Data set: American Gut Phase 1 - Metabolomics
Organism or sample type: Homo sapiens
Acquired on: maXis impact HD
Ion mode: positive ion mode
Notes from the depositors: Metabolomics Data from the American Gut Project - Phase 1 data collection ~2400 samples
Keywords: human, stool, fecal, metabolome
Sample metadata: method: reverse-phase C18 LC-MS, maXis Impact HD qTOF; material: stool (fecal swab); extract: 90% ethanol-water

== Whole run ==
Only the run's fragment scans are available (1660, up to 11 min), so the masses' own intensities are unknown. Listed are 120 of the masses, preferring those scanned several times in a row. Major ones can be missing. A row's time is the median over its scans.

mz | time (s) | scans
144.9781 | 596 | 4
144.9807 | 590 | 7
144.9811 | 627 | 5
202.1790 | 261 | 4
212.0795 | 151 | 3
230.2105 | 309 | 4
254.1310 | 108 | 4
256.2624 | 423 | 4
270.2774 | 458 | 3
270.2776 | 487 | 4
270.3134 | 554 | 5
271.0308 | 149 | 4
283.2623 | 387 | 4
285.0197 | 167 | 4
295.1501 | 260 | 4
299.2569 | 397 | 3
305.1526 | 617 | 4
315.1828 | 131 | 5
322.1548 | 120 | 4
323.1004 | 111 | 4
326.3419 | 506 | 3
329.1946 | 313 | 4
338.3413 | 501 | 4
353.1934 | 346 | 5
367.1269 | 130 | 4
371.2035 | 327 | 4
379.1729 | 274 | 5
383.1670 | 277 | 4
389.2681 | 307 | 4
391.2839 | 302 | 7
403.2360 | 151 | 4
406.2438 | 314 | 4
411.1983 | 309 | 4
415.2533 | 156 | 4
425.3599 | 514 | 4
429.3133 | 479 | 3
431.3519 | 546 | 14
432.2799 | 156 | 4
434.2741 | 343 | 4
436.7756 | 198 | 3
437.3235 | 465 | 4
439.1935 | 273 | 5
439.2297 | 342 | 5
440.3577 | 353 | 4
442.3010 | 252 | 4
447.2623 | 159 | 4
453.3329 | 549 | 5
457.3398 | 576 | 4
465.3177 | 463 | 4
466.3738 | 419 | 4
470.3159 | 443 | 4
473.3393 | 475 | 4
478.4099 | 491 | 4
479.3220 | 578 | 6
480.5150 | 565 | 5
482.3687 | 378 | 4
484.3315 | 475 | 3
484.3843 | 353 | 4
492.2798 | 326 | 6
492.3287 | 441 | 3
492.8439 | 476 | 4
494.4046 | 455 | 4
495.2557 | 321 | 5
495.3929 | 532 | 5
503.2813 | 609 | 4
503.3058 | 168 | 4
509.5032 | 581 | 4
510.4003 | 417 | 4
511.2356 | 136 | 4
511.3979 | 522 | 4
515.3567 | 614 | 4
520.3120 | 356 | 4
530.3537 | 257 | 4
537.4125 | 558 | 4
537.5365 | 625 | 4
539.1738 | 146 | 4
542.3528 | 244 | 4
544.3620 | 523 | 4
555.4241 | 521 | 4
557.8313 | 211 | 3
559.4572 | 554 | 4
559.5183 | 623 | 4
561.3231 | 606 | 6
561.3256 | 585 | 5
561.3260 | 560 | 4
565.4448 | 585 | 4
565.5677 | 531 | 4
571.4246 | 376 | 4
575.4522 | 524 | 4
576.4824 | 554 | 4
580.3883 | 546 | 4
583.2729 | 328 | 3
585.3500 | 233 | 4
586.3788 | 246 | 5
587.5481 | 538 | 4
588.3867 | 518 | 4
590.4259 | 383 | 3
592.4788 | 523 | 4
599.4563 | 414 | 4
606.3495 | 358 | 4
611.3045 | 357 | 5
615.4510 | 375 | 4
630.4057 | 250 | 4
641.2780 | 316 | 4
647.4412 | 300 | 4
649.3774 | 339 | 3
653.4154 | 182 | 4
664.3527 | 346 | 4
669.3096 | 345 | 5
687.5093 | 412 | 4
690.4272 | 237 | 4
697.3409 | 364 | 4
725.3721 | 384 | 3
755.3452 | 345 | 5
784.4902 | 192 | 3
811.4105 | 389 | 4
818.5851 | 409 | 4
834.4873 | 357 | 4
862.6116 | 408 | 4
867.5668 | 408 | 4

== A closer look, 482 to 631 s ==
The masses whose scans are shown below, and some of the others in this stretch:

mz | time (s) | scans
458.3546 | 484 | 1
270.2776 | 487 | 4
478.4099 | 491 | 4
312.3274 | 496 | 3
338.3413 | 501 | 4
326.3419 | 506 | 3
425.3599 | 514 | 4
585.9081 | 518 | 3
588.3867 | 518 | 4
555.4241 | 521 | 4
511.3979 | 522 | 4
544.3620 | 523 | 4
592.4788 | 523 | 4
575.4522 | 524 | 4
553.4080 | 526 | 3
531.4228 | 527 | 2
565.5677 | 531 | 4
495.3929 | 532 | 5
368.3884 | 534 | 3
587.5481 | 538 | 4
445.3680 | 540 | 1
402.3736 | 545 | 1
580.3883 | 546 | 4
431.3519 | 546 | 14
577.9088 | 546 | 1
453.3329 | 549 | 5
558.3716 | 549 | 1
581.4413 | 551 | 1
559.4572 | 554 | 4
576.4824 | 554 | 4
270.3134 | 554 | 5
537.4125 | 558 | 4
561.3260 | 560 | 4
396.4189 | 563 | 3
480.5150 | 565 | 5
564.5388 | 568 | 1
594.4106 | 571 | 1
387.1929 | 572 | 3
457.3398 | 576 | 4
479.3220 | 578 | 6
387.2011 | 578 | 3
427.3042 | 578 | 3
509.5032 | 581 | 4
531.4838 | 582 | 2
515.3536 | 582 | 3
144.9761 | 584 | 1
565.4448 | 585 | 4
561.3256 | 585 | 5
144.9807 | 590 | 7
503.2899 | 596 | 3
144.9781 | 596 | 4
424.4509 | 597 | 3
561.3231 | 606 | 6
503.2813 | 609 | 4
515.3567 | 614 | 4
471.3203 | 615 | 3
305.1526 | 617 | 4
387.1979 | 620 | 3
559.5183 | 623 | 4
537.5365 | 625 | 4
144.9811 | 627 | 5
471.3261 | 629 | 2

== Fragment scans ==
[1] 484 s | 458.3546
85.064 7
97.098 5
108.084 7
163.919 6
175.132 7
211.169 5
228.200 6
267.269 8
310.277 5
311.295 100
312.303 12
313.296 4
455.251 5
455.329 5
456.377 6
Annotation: Ion formula probably C26H49O6+. The selected precursor is its M+1 isotope peak.

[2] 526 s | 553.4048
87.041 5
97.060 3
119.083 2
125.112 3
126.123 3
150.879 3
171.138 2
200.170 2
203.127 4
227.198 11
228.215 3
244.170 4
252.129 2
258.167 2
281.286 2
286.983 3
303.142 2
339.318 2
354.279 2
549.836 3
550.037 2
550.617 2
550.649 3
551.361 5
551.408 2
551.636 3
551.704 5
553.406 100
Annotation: Ion formula probably C30H58NaO7+. A better scan would help confirm this.

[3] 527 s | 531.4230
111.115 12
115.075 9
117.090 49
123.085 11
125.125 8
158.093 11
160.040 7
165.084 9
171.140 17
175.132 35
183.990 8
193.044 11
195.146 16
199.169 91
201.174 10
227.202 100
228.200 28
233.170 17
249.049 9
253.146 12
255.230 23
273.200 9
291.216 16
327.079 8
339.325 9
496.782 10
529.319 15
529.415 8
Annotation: Ion formula C30H59O7+; adduct and structure open. A better scan would help confirm this.

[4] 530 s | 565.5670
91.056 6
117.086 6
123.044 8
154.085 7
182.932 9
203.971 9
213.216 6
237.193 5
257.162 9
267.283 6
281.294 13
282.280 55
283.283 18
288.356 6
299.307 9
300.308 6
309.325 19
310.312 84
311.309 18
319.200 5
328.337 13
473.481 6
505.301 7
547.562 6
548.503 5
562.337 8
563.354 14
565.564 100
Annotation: Ion formula probably C36H73N2O2+.
Assigned peaks:
123.044 C7H7O2+
154.085 C8H12NO2+
281.294 C18H37N2+
282.280 C18H36NO+
309.325 C20H41N2+
310.312 C20H40NO+
565.564 precursor
Chance of each structure for C36H72N2O2 [M+H]+:
N-[2-(hexadecanoylamino)ethyl]octadecanamide, CCCCCCCCCCCCCCCCCC(=O)NCCNC(=O)CCCCCCCCCCCCCCC, p=0.32
N-[4-(hexadecanoylamino)butyl]hexadecanamide, CCCCCCCCCCCCCCCC(=O)NCCCCNC(=O)CCCCCCCCCCCCCCC, p=0.07
something else, p=0.61

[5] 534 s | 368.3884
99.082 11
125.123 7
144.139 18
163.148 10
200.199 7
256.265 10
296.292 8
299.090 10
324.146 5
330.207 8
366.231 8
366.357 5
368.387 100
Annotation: Ion formula C24H50NO+; adduct and structure open. A better scan would help confirm this.

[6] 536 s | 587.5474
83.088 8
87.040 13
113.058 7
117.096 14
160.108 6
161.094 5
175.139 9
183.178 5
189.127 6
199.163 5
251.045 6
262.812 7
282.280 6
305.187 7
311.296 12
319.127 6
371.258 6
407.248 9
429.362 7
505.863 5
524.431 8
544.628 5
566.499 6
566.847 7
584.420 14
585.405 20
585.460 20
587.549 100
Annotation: Ion formula probably C36H72N2NaO2+. Another ion of the same compound would help confirm this.

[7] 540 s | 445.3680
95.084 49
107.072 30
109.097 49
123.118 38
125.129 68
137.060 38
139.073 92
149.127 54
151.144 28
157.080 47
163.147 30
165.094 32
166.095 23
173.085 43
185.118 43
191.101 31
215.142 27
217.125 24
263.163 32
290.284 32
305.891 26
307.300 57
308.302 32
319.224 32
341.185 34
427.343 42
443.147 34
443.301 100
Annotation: Ion formula probably C29H49O3+.

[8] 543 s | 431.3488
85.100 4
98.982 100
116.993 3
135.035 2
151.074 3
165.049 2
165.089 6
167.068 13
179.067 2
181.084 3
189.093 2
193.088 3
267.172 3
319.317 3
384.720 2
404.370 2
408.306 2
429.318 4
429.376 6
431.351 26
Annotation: Ion formula probably C28H47O3+. A better scan would help confirm this. Much of the strong signal is not assigned to this ion.

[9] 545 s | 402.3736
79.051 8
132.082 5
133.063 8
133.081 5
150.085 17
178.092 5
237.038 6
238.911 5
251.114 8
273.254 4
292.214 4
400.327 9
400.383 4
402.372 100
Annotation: Ion formula probably C27H48NO+. A better scan would help confirm this.

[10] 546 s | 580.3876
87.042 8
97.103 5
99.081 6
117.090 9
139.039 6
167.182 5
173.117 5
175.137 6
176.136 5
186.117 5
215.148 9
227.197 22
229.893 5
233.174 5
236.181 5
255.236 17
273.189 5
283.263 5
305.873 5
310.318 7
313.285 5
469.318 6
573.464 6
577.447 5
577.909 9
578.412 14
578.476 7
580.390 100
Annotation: By mass alone: 139.039 C7H7O3+, 99.081 C6H11O+.

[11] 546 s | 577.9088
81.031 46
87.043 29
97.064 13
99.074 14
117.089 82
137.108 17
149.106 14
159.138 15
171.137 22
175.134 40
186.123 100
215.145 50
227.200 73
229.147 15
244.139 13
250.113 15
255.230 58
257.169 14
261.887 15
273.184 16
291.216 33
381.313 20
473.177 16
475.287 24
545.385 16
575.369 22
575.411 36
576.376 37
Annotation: By mass alone: 159.138 C9H19O2+, 87.043 C4H7O2+.

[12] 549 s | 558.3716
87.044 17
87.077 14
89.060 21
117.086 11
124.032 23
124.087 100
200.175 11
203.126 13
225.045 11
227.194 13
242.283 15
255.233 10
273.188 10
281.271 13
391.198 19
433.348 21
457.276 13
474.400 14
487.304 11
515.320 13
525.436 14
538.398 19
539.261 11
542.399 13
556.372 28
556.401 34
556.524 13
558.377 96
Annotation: By mass alone: 89.060 C4H9O2+, 87.044 C4H7O2+.

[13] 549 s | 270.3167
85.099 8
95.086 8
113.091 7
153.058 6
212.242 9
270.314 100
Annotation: Ion formula C18H40N+; adduct and structure open. A better scan would help confirm this.

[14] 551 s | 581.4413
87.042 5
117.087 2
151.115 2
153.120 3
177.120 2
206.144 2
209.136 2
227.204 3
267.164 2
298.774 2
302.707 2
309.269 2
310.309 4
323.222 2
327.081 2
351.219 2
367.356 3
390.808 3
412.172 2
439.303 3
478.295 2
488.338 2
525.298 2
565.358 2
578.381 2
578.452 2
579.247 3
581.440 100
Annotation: Ion formula probably C32H62NaO7+. Another ion of the same compound would help confirm this.

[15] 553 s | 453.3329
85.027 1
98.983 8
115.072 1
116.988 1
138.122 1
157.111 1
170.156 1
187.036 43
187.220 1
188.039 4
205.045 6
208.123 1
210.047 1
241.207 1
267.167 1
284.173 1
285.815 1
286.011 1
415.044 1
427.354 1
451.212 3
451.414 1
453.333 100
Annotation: Ion formula probably C30H45O3+. A better scan would help confirm this.

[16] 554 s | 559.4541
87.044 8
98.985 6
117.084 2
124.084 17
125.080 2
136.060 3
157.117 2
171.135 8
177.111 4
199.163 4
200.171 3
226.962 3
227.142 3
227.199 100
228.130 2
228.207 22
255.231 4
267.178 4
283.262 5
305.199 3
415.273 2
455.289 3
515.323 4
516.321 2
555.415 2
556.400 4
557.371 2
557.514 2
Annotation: [M+H]+ of C32H62O7; a weak lead is CCCCCCCCCCCC(=O)OCCOCCOCCOCCOC(=O)CCCCCCCCCCC or something close to it.
Assigned peaks:
87.044 C4H7O2+
227.199 C14H27O2+
283.262 C18H35O2+

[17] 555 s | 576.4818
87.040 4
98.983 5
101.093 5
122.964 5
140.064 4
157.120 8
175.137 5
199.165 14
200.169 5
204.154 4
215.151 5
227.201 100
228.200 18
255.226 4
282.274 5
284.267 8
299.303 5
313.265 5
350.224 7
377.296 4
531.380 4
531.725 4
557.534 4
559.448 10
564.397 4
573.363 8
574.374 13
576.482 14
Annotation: Comes out with scan 16, and together they fit one molecule, C32H62O7, as [M+H]+ there and [M+NH4]+ here. The ion is then C32H66NO7+.
Assigned peaks:
227.201 C14H27O2+
576.482 precursor
Chance of each structure for C32H62O7 [M+NH4]+:
CCCCCCCCCCCC(=O)OCCOCCOCCOCCOC(=O)CCCCCCCCCCC, p=0.24
something else, p=0.76

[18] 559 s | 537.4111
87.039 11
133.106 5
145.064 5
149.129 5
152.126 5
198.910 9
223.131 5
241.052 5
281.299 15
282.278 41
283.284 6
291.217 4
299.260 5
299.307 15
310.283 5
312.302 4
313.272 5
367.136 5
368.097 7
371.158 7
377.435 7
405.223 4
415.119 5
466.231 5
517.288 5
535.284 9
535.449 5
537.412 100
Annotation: Ion formula probably C30H58NaO6+. Another ion of the same compound would help confirm this.

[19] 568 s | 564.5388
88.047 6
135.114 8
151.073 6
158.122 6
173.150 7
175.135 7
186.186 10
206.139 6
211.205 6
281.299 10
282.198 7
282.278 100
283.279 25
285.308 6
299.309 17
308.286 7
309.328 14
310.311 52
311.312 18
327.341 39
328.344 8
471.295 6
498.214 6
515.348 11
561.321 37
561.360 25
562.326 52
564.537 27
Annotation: Likely the lipid Cer 36:2;O2 (C36H69NO3, [M+H]+). Much of the strong signal is not assigned to this ion.

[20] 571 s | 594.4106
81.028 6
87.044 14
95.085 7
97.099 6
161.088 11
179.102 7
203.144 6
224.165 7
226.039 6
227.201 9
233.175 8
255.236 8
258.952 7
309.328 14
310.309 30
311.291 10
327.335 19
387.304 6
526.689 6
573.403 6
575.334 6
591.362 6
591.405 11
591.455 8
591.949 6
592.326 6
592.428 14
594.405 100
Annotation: By mass alone: 95.085 C7H11+, 87.044 C4H7O2+. Tentative formulas, best first: C32H56N3O7+ 0.10.

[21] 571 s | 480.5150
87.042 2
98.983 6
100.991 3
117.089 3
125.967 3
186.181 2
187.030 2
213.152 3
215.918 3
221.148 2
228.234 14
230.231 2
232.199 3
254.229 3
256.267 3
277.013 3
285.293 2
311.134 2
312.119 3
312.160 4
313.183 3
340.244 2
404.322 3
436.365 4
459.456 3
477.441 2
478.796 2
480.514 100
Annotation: Ion formula probably C32H66NO+. A better scan would help confirm this.

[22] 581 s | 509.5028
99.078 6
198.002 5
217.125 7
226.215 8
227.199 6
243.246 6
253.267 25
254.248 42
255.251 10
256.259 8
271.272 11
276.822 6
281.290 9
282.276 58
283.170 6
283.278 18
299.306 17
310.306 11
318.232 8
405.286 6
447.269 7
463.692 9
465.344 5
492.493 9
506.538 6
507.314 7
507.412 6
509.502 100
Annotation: Ion formula probably C32H65N2O2+. A better scan would help confirm this.

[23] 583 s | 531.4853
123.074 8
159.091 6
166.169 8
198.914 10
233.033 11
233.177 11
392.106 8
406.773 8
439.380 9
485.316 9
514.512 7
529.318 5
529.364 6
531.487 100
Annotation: Ion formula probably C32H64N2NaO2+. Another ion of the same compound would help confirm this.

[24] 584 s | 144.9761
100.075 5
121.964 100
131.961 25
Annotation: Reads as inorganic or metal-containing ion.

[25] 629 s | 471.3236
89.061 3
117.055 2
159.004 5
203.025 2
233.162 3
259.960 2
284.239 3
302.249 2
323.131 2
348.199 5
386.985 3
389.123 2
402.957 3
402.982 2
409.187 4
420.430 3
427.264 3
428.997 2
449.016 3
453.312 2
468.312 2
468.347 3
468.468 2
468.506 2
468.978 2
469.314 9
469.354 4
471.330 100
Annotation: Neutral losses: H2O to 453.312. By mass alone: 117.055 C5H9O3+.

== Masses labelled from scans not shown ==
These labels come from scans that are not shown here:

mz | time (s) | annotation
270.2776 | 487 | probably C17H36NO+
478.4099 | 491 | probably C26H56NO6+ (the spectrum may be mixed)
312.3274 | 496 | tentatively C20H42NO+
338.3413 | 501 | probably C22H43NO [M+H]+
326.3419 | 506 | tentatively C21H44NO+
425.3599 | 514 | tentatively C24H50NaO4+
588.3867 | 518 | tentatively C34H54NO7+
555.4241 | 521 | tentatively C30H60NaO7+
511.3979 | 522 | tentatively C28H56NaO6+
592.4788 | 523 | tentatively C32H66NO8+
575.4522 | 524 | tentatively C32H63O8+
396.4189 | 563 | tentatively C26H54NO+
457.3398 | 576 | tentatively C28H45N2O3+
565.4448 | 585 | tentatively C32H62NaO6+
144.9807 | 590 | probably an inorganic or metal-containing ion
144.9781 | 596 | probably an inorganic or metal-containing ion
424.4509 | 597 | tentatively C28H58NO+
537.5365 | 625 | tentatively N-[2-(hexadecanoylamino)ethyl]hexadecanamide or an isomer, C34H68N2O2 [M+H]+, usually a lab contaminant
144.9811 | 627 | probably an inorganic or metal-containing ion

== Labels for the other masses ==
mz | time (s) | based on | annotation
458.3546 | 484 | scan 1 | perhaps an isotope peak of C26H49O6+
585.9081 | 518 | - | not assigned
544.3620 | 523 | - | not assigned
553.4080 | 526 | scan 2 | tentatively C30H58NaO7+
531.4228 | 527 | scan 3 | probably C30H59O7+
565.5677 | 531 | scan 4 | tentatively C36H73N2O2+
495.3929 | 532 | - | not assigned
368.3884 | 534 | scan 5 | probably C24H50NO+
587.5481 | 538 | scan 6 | tentatively C36H72N2NaO2+
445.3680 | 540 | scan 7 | tentatively C29H49O3+
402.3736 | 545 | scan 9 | tentatively C27H48NO+
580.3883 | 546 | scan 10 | not assigned
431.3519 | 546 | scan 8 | tentatively C28H47O3+ (the spectrum may be mixed)
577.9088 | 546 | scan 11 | not assigned
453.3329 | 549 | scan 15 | tentatively C30H45O3+
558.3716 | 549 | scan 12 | not assigned
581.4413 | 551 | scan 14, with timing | probably [M+Na]+ of the molecule that gives 559.4572 (C32H62O7), usually a lab contaminant
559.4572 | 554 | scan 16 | tentatively CCCCCCCCCCCC(=O)OCCOCCOCCOCCOC(=O)CCCCCCCCCCC or an isomer, C32H62O7 [M+H]+, usually a lab contaminant
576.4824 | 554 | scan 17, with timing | probably [M+NH4]+ of the molecule that gives 559.4572 (C32H62O7), usually a lab contaminant
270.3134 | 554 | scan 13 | probably C18H40N+
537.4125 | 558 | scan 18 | tentatively C30H58NaO6+
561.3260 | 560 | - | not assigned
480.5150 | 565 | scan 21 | tentatively C32H66NO+
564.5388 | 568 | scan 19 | likely Cer 36:2;O2, C36H69NO3 [M+H]+ (the spectrum may be mixed)
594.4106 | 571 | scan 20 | not assigned
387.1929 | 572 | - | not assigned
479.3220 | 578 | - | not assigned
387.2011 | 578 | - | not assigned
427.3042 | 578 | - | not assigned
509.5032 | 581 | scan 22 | tentatively C32H65N2O2+
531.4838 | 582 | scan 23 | tentatively C32H64N2NaO2+
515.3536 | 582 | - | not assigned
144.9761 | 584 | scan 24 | probably an inorganic or metal-containing ion
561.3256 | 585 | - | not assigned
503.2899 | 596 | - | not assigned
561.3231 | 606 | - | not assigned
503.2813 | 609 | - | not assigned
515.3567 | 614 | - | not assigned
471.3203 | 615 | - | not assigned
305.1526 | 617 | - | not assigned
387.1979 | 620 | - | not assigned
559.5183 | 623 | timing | probably [M+Na]+ of the molecule that gives 537.5365 (tentatively N-[2-(hexadecanoylamino)ethyl]hexadecanamide or an isomer), usually a lab contaminant
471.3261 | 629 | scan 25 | not assigned

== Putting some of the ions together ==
- At 554 s, 3 masses probably come from one molecule, tentatively CCCCCCCCCCCC(=O)OCCOCCOCCOCCOC(=O)CCCCCCCCCCC or an isomer (C32H62O7), usually a lab contaminant: 559.4572 [M+H]+, 581.4413 [M+Na]+ and 576.4824 [M+NH4]+.
- At 625 s, 2 masses probably come from one molecule, tentatively N-[2-(hexadecanoylamino)ethyl]hexadecanamide or an isomer (C34H68N2O2), usually a lab contaminant: 537.5365 [M+H]+ and 559.5183 [M+Na]+.